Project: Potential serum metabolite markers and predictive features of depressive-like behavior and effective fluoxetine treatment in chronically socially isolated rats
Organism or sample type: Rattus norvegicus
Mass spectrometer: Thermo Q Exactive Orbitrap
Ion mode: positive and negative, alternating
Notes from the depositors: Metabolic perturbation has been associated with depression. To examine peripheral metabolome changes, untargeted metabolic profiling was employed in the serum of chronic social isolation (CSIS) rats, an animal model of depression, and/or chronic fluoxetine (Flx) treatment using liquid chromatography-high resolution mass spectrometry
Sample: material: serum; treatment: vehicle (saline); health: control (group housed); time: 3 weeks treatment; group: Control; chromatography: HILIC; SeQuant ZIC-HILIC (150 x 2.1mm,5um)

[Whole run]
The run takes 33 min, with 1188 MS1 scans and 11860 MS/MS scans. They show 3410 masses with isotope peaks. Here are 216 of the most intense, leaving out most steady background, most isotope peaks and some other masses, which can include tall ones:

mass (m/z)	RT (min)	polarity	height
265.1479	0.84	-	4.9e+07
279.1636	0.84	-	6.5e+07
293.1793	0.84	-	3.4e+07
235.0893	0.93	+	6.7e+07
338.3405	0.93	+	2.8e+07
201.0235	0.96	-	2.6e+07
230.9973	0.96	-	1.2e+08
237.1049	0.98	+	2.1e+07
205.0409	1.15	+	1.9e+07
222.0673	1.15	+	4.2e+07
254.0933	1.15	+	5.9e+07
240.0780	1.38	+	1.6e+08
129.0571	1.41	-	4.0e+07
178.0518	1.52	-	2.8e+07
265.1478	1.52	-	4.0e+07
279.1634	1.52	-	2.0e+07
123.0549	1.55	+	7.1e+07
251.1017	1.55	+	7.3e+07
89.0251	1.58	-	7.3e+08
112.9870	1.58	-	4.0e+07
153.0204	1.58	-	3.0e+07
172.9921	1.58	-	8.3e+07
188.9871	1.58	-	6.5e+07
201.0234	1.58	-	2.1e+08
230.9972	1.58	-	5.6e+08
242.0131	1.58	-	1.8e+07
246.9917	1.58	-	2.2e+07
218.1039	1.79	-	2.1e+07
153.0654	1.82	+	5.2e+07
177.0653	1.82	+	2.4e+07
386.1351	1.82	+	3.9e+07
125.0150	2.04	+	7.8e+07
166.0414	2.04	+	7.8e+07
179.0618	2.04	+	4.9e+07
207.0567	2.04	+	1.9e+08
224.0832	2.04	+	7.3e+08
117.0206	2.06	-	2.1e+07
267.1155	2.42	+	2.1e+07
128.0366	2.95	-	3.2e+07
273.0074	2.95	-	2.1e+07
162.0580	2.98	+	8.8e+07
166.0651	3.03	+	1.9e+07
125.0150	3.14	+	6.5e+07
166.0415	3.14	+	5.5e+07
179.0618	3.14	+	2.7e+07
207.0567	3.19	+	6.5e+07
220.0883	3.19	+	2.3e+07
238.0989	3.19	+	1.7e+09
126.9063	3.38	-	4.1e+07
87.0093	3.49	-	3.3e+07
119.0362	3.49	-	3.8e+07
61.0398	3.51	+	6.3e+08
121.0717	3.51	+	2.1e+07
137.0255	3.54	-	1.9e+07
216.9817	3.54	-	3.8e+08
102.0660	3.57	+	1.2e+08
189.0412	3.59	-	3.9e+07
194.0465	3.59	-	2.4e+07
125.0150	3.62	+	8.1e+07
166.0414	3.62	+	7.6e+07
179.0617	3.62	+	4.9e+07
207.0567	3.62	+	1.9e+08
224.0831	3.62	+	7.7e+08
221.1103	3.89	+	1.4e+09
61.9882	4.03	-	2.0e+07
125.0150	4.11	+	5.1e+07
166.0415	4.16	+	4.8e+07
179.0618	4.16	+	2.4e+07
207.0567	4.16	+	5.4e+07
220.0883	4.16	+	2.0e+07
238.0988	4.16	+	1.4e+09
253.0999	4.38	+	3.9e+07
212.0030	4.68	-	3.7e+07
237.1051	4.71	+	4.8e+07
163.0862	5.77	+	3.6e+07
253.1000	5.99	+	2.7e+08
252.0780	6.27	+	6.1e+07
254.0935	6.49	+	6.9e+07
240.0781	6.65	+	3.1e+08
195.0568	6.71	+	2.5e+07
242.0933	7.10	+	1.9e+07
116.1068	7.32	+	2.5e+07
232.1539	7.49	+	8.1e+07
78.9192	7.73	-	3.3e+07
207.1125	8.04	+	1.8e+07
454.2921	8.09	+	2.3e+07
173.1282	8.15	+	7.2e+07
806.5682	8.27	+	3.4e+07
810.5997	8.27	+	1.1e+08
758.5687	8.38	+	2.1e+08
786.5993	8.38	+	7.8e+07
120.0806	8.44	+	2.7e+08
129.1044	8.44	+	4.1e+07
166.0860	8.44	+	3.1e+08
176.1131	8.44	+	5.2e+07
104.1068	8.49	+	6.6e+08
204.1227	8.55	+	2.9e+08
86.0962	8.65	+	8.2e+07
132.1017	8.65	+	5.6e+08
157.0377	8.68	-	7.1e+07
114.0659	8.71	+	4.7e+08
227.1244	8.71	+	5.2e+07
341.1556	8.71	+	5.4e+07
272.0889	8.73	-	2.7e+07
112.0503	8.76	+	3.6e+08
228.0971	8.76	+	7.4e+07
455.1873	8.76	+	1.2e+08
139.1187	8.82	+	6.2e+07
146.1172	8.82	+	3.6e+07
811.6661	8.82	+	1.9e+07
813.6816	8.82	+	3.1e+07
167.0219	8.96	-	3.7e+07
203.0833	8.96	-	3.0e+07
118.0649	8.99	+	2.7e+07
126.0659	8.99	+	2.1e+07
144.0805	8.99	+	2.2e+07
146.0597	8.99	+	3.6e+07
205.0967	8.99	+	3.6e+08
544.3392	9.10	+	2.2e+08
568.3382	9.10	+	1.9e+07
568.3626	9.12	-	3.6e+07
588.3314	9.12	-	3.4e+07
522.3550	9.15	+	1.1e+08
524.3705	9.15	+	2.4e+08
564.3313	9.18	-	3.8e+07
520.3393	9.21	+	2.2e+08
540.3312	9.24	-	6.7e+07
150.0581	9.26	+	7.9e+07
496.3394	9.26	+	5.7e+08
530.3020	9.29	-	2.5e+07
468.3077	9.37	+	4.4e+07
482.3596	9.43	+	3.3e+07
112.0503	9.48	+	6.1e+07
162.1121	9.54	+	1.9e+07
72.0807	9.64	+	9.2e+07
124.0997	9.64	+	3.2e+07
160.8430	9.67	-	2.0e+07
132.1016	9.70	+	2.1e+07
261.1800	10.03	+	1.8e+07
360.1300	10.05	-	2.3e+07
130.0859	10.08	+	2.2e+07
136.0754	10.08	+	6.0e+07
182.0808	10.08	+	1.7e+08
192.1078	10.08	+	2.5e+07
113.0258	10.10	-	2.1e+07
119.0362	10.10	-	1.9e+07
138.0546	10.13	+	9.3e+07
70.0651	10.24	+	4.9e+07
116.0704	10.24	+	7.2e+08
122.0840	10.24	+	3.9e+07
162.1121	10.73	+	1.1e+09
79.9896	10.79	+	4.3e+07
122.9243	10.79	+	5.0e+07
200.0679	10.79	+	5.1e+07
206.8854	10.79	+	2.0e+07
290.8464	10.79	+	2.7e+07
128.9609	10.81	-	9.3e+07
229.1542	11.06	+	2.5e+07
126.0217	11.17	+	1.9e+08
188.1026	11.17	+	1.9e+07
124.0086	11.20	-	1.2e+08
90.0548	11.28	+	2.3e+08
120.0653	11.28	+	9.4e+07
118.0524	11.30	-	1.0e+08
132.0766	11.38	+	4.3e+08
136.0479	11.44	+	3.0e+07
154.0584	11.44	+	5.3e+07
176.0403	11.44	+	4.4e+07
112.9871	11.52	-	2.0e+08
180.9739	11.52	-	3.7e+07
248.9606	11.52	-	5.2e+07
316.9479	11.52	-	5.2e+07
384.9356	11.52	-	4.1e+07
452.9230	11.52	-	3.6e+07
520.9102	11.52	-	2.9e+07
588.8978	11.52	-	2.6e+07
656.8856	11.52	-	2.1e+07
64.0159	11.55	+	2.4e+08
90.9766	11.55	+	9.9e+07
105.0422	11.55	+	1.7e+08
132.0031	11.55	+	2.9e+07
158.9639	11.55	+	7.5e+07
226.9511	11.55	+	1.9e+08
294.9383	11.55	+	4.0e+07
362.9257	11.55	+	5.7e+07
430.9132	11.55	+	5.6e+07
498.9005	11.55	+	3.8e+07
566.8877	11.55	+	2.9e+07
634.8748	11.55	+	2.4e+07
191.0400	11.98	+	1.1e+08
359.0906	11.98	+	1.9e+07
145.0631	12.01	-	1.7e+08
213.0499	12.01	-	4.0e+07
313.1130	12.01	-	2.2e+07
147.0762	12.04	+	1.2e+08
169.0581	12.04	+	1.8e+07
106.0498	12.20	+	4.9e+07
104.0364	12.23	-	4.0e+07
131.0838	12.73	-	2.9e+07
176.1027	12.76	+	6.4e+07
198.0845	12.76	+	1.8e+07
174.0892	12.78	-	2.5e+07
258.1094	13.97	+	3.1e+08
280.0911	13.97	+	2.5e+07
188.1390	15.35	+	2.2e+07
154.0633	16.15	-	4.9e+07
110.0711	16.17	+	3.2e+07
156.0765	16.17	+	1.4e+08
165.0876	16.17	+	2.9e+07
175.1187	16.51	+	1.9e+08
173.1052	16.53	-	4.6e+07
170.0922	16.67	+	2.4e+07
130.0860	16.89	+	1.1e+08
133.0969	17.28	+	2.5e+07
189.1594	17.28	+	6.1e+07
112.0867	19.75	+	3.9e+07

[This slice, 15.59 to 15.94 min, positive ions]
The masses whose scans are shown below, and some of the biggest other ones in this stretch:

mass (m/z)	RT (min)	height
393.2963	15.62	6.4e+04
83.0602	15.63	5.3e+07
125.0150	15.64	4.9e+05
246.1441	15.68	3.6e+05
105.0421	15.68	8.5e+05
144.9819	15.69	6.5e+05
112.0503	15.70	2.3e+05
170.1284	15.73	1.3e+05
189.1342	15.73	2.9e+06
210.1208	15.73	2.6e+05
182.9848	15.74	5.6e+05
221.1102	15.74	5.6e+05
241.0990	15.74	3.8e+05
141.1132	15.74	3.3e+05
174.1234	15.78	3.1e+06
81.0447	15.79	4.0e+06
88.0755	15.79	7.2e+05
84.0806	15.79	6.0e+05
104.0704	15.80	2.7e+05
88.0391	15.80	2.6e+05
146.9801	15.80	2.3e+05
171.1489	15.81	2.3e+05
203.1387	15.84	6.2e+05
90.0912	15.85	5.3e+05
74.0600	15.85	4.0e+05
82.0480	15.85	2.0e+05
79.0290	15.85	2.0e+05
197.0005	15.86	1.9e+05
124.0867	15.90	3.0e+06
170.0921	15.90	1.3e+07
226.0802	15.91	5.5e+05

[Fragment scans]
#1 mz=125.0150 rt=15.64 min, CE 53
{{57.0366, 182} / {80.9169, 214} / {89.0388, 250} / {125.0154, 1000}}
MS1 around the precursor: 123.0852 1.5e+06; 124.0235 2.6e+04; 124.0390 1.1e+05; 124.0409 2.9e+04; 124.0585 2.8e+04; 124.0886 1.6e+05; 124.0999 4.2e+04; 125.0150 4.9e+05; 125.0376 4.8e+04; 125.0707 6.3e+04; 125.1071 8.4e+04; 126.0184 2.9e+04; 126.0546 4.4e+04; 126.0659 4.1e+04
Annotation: Best ion formula, uncertain: C7H6Cl+. A better scan would help confirm this.

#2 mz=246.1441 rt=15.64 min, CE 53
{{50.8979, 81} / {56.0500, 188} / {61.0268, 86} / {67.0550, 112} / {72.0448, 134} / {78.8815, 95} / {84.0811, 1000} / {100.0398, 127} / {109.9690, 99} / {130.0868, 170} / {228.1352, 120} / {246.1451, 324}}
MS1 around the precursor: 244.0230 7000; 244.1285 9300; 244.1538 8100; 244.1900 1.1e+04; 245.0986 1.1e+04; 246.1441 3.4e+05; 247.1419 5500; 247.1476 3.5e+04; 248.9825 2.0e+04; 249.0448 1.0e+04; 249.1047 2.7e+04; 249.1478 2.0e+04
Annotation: C10H20N3O4+; most likely C10H19N3O4 as [M+H]+. No structure assigned. Estimated probability 0.95.
Assigned peaks: 56.0500 = C3H6N+ loss of C7H14N2O4; 67.0550 = C5H7+ loss of C5H13N3O4; 72.0448 = C3H6NO+ loss of C7H14N2O3; 84.0811 = C5H10N+ loss of C5H10N2O4; 100.0398 = C4H6NO2+ loss of C6H14N2O2; 130.0868 = C6H12NO2+ loss of C4H8N2O2; 228.1352 = C10H18N3O3+ loss of H2O; 246.1451 = C10H20N3O4+ precursor

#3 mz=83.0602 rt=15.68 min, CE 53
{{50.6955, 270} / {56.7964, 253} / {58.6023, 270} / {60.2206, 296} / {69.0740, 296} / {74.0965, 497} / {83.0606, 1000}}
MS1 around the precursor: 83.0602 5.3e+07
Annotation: The ion is C4H7N2+. A better scan would help confirm this. Some main peaks are unassigned, so the spectrum may be mixed.

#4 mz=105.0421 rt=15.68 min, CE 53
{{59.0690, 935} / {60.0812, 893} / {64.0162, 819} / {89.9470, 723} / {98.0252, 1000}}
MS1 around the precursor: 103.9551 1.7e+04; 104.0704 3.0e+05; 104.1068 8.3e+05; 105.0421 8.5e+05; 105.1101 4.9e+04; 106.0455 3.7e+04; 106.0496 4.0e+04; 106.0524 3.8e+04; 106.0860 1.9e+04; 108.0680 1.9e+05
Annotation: The ion is C4H6N2Na+. Another ion of the same compound would help confirm this. Some main peaks are unassigned, so the spectrum may be mixed.

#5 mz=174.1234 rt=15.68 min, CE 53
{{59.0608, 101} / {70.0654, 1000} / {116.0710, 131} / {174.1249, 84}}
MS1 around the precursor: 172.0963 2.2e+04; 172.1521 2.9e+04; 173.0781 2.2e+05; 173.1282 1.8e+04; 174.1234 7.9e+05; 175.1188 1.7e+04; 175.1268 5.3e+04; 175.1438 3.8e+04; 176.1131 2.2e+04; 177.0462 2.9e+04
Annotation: [M+H]+ of C7H15N3O2; best candidate, uncertain: NIO, CC(=N)NCCCC(N)C(=O)O. Estimated probability 0.62.
Chance of each structure for C7H15N3O2 [M+H]+: NIO, CC(=N)NCCCC(N)C(=O)O 0.62; 5-amino-2-(2-aminoethylideneamino)pentanoic acid, NCC=NC(CCCN)C(=O)O 0.03; something else 0.35
Assigned peaks: 59.0608 = C2H7N2+ loss of C5H9NO2; 70.0654 = C4H8N+ loss of C3H8N2O2; 116.0710 = C5H10NO2+ loss of C2H6N2; 174.1249 = C7H16N3O2+ precursor

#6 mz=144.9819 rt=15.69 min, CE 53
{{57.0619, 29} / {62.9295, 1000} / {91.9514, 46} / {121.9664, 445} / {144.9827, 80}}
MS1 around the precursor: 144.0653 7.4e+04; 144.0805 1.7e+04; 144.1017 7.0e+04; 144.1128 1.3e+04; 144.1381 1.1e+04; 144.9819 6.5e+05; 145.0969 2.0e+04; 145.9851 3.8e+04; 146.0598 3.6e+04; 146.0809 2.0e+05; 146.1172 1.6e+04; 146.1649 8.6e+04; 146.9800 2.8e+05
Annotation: Likely inorganic or metal-containing ion. Estimated probability 0.65.

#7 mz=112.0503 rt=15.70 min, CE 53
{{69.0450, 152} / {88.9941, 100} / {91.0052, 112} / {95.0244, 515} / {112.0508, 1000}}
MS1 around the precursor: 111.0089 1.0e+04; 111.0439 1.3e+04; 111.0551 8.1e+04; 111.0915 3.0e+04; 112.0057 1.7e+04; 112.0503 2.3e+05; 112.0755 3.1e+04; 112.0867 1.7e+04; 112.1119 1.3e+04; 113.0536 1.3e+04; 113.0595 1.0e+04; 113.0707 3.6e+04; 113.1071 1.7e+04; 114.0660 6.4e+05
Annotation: [M+H]+ of C4H5N3O; a weak lead is Cytosine, N=c1ccnc(O)[nH]1 or something close to it. Estimated probability 0.52.
Chance of each structure for C4H5N3O [M+H]+: Cytosine, N=c1ccnc(O)[nH]1 0.41; Imexon, NC1=NC(=O)N2CC12 0.04; something else 0.55
Assigned peaks: 69.0450 = C3H5N2+ loss of HNCO; 95.0244 = C4H3N2O+ loss of NH3; 112.0508 = C4H6N3O+ precursor

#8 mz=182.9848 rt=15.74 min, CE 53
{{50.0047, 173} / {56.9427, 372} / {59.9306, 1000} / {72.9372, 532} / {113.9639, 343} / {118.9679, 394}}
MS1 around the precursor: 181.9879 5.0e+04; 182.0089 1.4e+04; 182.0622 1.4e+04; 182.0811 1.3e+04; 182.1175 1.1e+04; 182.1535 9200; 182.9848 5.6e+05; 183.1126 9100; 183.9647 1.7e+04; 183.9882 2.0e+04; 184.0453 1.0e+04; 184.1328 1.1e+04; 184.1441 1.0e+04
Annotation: Likely inorganic or metal-containing ion. Estimated probability 0.80.

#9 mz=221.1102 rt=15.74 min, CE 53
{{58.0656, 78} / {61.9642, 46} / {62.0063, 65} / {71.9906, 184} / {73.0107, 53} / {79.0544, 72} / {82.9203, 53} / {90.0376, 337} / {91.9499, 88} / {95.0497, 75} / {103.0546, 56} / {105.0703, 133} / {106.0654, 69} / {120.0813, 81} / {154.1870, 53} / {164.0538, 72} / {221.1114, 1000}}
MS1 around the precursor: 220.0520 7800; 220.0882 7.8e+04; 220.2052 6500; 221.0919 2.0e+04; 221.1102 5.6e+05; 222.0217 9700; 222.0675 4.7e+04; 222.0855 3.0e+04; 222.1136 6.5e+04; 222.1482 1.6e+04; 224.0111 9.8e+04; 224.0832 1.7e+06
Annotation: [M+H]+ of C12H16N2S; best candidate, uncertain: Xylazine, Cc1cccc(C)c1NC1=NCCCS1. Estimated probability 0.51.
Chance of each structure for C12H16N2S [M+H]+: Xylazine, Cc1cccc(C)c1NC1=NCCCS1 0.51; something else 0.49
Assigned peaks: 58.0656 = C3H8N+ loss of C9H9NS; 62.0063 = CH4NS+ loss of C11H13N; 71.9906 = C2H2NS+ loss of C10H15N; 73.0107 = C3H5S+ loss of C9H12N2; 79.0544 = C6H7+ loss of C6H10N2S; 90.0376 = C3H8NS+ loss of C9H9N; 103.0546 = C8H7+ loss of C4H10N2S; 105.0703 = C8H9+ loss of C4H8N2S; 106.0654 = C7H8N+ loss of C5H9NS; 120.0813 = C8H10N+ loss of C4H7NS; 164.0538 = C9H10NS+ loss of C3H7N; 221.1114 = C12H17N2S+ precursor

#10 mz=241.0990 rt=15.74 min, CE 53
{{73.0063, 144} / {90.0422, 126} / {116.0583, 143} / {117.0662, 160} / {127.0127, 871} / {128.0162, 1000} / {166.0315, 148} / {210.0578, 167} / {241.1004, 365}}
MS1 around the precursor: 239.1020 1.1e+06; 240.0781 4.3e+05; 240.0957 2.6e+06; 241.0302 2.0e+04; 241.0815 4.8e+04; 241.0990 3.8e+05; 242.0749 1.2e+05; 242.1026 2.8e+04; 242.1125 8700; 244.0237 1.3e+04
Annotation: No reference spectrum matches. No formula scored well. Neutral losses: CH5N to 210.0578.

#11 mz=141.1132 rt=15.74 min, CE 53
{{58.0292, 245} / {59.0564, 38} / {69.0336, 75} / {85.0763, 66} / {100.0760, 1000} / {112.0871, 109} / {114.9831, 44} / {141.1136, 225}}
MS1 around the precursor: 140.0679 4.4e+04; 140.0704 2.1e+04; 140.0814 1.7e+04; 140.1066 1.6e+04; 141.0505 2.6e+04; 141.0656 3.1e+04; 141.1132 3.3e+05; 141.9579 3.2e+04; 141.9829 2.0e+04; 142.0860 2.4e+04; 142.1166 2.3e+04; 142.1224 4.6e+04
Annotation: The ion is C6H13N4+. Some main peaks are unassigned, so the spectrum may be mixed.

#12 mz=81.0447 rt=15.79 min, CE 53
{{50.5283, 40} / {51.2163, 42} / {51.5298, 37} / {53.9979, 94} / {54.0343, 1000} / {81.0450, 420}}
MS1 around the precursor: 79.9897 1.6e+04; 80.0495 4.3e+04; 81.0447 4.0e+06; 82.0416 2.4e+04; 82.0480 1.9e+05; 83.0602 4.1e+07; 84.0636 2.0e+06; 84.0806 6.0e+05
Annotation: C4H5N2+; most likely C4H4N2 as [M+H]+. No structure assigned. Estimated probability 0.88.
Chance of each structure for C4H4N2 [M+H]+: Pyrimidine, c1cncnc1 0.29; Pyridazine, c1ccnnc1 0.07; Pyrazine, c1cnccn1 0.07; something else 0.57
Assigned peaks: 54.0343 = C3H4N+ loss of HCN; 81.0450 = C4H5N2+ precursor

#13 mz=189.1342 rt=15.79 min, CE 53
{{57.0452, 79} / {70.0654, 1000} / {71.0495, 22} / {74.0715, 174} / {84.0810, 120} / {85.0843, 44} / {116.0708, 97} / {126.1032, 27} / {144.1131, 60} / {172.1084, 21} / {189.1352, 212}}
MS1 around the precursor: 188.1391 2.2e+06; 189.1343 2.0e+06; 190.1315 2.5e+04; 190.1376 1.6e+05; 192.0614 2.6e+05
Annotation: C7H17N4O2+; most likely C7H16N4O2 as [M+H]+. No structure assigned. Estimated probability 1.00. Likely class: Carboxylic acids and derivatives.
Chance of each structure for C7H16N4O2 [M+H]+: N(5)-methyl-arginine, CN(CCCC(N)C(=O)O)C(=N)N 0.11; something else 0.89
Assigned peaks: 57.0452 = C2H5N2+ loss of C5H12N2O2; 70.0654 = C4H8N+ loss of C3H9N3O2; 84.0810 = C5H10N+ loss of C2H7N3O2; 116.0708 = C5H10NO2+ loss of C2H7N3; 144.1131 = C6H14N3O+ loss of CH3NO; 189.1352 = C7H17N4O2+ precursor

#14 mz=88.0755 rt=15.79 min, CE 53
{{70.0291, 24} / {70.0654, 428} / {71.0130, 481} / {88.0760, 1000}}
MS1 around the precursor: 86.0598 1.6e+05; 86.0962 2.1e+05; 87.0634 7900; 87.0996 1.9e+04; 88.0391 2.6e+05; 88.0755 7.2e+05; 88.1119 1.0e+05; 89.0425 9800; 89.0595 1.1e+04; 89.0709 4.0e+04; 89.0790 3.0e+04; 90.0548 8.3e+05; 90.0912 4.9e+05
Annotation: C4H10NO+; most likely C4H9NO as [M+H]+. No structure assigned.

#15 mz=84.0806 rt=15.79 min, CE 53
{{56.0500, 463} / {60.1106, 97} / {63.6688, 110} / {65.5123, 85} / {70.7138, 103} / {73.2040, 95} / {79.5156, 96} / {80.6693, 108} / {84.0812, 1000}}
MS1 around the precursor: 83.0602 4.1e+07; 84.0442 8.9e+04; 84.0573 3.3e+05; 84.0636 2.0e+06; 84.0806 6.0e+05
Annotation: The ion is C5H10N+. A better scan would help confirm this. The spectrum may be mixed.

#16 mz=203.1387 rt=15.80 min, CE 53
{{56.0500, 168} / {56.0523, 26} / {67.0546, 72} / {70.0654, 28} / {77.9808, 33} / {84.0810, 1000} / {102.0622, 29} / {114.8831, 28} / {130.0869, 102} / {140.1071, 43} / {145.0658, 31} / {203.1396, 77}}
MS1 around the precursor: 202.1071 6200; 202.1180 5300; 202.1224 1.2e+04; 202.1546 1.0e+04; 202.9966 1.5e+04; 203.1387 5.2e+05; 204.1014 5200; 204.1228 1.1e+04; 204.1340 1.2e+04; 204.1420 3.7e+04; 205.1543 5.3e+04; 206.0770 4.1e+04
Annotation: C9H19N2O3+; most likely C9H18N2O3 as [M+H]+. No structure assigned. Estimated probability 0.92.
Assigned peaks: 56.0500 = C3H6N+ loss of C6H13NO3; 67.0546 = C5H7+ loss of C4H12N2O3; 84.0810 = C5H10N+ loss of C4H9NO3; 130.0869 = C6H12NO2+ loss of C3H7NO; 140.1071 = C8H14NO+ loss of CH5NO2; 203.1396 = C9H19N2O3+ precursor

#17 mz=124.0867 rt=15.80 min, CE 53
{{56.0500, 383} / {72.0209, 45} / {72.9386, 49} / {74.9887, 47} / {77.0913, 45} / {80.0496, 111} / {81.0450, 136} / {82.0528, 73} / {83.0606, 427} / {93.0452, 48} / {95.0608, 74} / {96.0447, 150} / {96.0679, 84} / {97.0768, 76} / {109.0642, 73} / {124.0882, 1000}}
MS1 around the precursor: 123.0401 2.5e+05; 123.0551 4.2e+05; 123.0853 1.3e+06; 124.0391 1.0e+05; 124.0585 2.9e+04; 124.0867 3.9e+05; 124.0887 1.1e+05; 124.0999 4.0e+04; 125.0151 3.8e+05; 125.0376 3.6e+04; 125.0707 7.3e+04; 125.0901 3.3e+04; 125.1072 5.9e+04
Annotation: The ion is C6H10N3+. Possibly formed in the source. Estimated probability 1.00.
Assigned peaks: 56.0500 = C3H6N+ loss of C3H4N2; 80.0496 = C5H6N+ loss of CH4N2; 81.0450 = C4H5N2+ loss of C2H5N; 83.0606 = C4H7N2+ loss of C2H3N; 93.0452 = C5H5N2+ loss of CH5N; 95.0608 = C5H7N2+ loss of CH3N; 97.0768 = C5H9N2+ loss of HCN; 109.0642 = C5H7N3+•; 124.0882 = C6H10N3+ precursor

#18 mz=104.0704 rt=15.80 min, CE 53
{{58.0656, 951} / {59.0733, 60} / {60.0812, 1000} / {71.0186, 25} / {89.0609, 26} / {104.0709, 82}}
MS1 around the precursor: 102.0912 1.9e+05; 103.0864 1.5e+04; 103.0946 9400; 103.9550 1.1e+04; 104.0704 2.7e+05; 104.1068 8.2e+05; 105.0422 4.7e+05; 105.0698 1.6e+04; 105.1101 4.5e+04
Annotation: C4H10NO2+; most likely C4H9NO2 as [M+H]+. No structure assigned. Estimated probability 0.74. The spectrum may be mixed.
Assigned peaks: 58.0656 = C3H8N+ loss of CH2O2; 60.0812 = C3H10N+ loss of CO2; 104.0709 = C4H10NO2+ precursor

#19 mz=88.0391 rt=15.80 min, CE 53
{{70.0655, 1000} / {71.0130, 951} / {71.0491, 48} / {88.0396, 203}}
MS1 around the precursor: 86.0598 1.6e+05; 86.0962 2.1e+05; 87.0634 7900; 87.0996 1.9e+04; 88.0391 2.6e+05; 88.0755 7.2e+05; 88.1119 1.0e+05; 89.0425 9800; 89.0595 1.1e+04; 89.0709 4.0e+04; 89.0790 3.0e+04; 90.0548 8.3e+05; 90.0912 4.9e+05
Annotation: The ion is C3H6NO2+. The spectrum may be mixed.

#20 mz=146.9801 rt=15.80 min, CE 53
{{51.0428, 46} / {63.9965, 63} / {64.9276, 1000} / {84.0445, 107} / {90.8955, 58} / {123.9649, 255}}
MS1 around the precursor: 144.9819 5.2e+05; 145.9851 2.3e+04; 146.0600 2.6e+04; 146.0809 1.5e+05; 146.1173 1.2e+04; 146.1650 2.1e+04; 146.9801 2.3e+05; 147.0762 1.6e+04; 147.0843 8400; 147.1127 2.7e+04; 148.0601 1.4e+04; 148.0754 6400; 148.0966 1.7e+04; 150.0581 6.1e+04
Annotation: Likely inorganic or metal-containing ion. Estimated probability 0.80.

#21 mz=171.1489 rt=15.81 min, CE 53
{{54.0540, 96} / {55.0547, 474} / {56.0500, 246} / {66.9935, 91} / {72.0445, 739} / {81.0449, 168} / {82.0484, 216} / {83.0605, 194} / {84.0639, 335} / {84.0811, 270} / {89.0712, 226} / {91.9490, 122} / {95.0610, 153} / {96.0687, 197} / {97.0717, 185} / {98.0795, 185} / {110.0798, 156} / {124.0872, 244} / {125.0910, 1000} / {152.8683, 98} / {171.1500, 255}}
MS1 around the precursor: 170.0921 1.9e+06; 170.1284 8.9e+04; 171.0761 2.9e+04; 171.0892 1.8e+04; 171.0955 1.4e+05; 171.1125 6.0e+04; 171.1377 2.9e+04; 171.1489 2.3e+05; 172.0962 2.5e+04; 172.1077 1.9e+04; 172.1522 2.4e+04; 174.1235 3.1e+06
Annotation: Best ion formula, uncertain: C9H19N2O+. The spectrum may be mixed.

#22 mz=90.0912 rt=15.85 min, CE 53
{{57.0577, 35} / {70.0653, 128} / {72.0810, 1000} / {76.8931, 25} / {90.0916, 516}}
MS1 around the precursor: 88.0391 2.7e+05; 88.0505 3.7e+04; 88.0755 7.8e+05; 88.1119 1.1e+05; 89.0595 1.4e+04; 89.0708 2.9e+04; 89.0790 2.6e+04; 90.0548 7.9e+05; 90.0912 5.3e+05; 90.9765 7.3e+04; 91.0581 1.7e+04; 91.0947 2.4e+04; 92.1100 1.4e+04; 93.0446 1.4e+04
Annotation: [M+H]+ of C4H11NO; best candidate, uncertain: Dimethylethanolamine, CN(C)CCO. Estimated probability 0.58. Likely class: Organonitrogen compounds. The spectrum may be mixed.
Chance of each structure for C4H11NO [M+H]+: Dimethylethanolamine, CN(C)CCO 0.58; something else 0.42
Assigned peaks: 72.0810 = C4H10N+ loss of H2O; 90.0916 = C4H12NO+ precursor

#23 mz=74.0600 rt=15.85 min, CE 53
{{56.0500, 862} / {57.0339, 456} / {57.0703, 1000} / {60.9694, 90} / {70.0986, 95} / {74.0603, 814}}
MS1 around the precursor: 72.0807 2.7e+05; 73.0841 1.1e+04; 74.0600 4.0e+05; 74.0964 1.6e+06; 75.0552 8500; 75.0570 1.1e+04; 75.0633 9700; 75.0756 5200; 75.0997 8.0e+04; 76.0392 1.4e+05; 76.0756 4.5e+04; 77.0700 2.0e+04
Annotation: Best ion formula, uncertain: C3H8NO+. A better scan would help confirm this. Estimated probability 0.87. The spectrum may be mixed.
Chance of each structure for C3H7NO [M+H]+: 2-aminoprop-2-en-1-ol, C=C(N)CO 0.12; N-Methylacetamide, CNC(C)=O 0.09; Propanamide, CCC(N)=O 0.07; 3-aminoprop-2-en-1-ol, NC=CCO 0.06; Aminoacetone, CC(=O)CN 0.06; something else 0.60
Assigned peaks: 56.0500 = C3H6N+ loss of H2O; 57.0339 = C3H5O+ loss of NH3; 74.0603 = C3H8NO+ precursor

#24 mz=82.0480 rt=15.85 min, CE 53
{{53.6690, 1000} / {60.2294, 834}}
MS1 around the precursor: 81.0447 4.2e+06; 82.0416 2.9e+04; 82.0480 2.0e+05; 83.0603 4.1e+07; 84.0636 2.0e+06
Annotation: The ion is C4H5N2+. What was isolated is the M+1 isotope of that ion.

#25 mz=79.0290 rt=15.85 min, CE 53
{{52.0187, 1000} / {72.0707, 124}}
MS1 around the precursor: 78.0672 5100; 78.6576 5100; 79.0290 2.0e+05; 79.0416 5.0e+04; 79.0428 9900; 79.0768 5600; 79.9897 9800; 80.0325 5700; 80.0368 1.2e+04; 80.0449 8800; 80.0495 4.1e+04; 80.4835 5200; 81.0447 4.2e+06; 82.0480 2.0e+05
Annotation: C4H3N2+; most likely C4H2N2 as [M+H]+. No structure assigned. A better scan would help confirm this. Estimated probability 0.73.
Chance of each structure for C4H2N2 [M+H]+: fumaronitrile, N#CC=CC#N 0.10; 2,6-diazabicyclo[2.2.0]hexa-1(6),2,4-triene, c1nc2ncc1-2 0.03; something else 0.87
Assigned peaks: 52.0187 = C3H2N+ loss of HCN

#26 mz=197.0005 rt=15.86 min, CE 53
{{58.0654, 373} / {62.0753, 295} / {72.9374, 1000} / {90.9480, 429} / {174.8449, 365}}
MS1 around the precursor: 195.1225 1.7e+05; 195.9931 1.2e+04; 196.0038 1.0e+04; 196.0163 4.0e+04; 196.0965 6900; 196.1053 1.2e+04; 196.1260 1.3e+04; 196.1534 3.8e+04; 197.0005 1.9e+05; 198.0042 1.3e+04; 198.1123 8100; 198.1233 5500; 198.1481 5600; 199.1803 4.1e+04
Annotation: Likely inorganic or metal-containing ion. Estimated probability 0.65.

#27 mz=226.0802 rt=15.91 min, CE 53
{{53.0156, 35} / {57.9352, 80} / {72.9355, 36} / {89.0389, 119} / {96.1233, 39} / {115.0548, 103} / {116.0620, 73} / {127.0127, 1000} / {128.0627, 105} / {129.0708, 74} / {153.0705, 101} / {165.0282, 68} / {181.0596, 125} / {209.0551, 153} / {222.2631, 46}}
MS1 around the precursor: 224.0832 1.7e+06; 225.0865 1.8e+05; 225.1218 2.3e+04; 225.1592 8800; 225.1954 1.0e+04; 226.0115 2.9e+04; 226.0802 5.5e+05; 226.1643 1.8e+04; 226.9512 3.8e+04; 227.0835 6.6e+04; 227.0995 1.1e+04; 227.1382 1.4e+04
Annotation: The ion is C12H15ClNO+. What was isolated is the M+2 isotope of that ion.

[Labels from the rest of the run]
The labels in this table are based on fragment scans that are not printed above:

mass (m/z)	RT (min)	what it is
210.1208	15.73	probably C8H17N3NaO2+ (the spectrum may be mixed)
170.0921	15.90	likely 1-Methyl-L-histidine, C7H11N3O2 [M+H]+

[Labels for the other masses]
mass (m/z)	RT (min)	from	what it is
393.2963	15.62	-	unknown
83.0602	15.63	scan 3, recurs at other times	probably C4H7N2+ (the spectrum may be mixed) (perhaps background, or a peak's tail)
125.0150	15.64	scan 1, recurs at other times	tentatively C7H6Cl+ (perhaps background, or a peak's tail)
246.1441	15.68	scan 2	probably C10H19N3O4 [M+H]+
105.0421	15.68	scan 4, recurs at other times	probably C4H6N2Na+ (the spectrum may be mixed) (perhaps background, or a peak's tail)
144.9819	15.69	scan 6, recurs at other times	probably an inorganic or metal-containing ion (perhaps background, or a peak's tail)
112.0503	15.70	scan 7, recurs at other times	tentatively Cytosine or an isomer, C4H5N3O [M+H]+ (perhaps background, or a peak's tail)
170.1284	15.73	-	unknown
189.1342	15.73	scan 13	probably C7H16N4O2 [M+H]+
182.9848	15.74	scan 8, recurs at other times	probably an inorganic or metal-containing ion (perhaps background, or a peak's tail)
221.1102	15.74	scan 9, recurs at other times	tentatively Xylazine, C12H16N2S [M+H]+ (perhaps background, or a peak's tail)
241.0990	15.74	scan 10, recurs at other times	unknown (perhaps background, or a peak's tail)
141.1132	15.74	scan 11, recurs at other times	probably C6H13N4+ (the spectrum may be mixed) (perhaps background, or a peak's tail)
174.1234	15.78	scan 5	tentatively NIO, C7H15N3O2 [M+H]+
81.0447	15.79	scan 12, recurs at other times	probably C4H4N2 [M+H]+ (perhaps background, or a peak's tail)
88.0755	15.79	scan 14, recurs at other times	probably C4H9NO [M+H]+ (perhaps background, or a peak's tail)
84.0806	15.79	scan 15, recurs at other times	probably C5H10N+ (the spectrum may be mixed) (perhaps background, or a peak's tail)
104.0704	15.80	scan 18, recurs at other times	probably C4H9NO2 [M+H]+ (the spectrum may be mixed) (perhaps background, or a peak's tail)
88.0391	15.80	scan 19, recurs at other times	probably C3H6NO2+ (the spectrum may be mixed) (perhaps background, or a peak's tail)
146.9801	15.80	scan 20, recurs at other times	probably an inorganic or metal-containing ion (perhaps background, or a peak's tail)
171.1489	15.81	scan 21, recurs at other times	tentatively C9H19N2O+ (the spectrum may be mixed) (perhaps background, or a peak's tail)
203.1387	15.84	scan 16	probably C9H18N2O3 [M+H]+
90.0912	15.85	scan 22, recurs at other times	tentatively Dimethylethanolamine, C4H11NO [M+H]+ (the spectrum may be mixed) (perhaps background, or a peak's tail)
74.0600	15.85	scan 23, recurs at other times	tentatively C3H8NO+ (the spectrum may be mixed) (perhaps background, or a peak's tail)
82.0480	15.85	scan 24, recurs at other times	perhaps an isotope peak of C4H5N2+ (perhaps background, or a peak's tail)
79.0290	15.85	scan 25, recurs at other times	probably C4H2N2 [M+H]+ (perhaps background, or a peak's tail)
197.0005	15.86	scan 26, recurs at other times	probably an inorganic or metal-containing ion (perhaps background, or a peak's tail)
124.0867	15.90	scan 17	C6H10N3+
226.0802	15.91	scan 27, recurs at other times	perhaps an isotope peak of C12H15ClNO+ (perhaps background, or a peak's tail)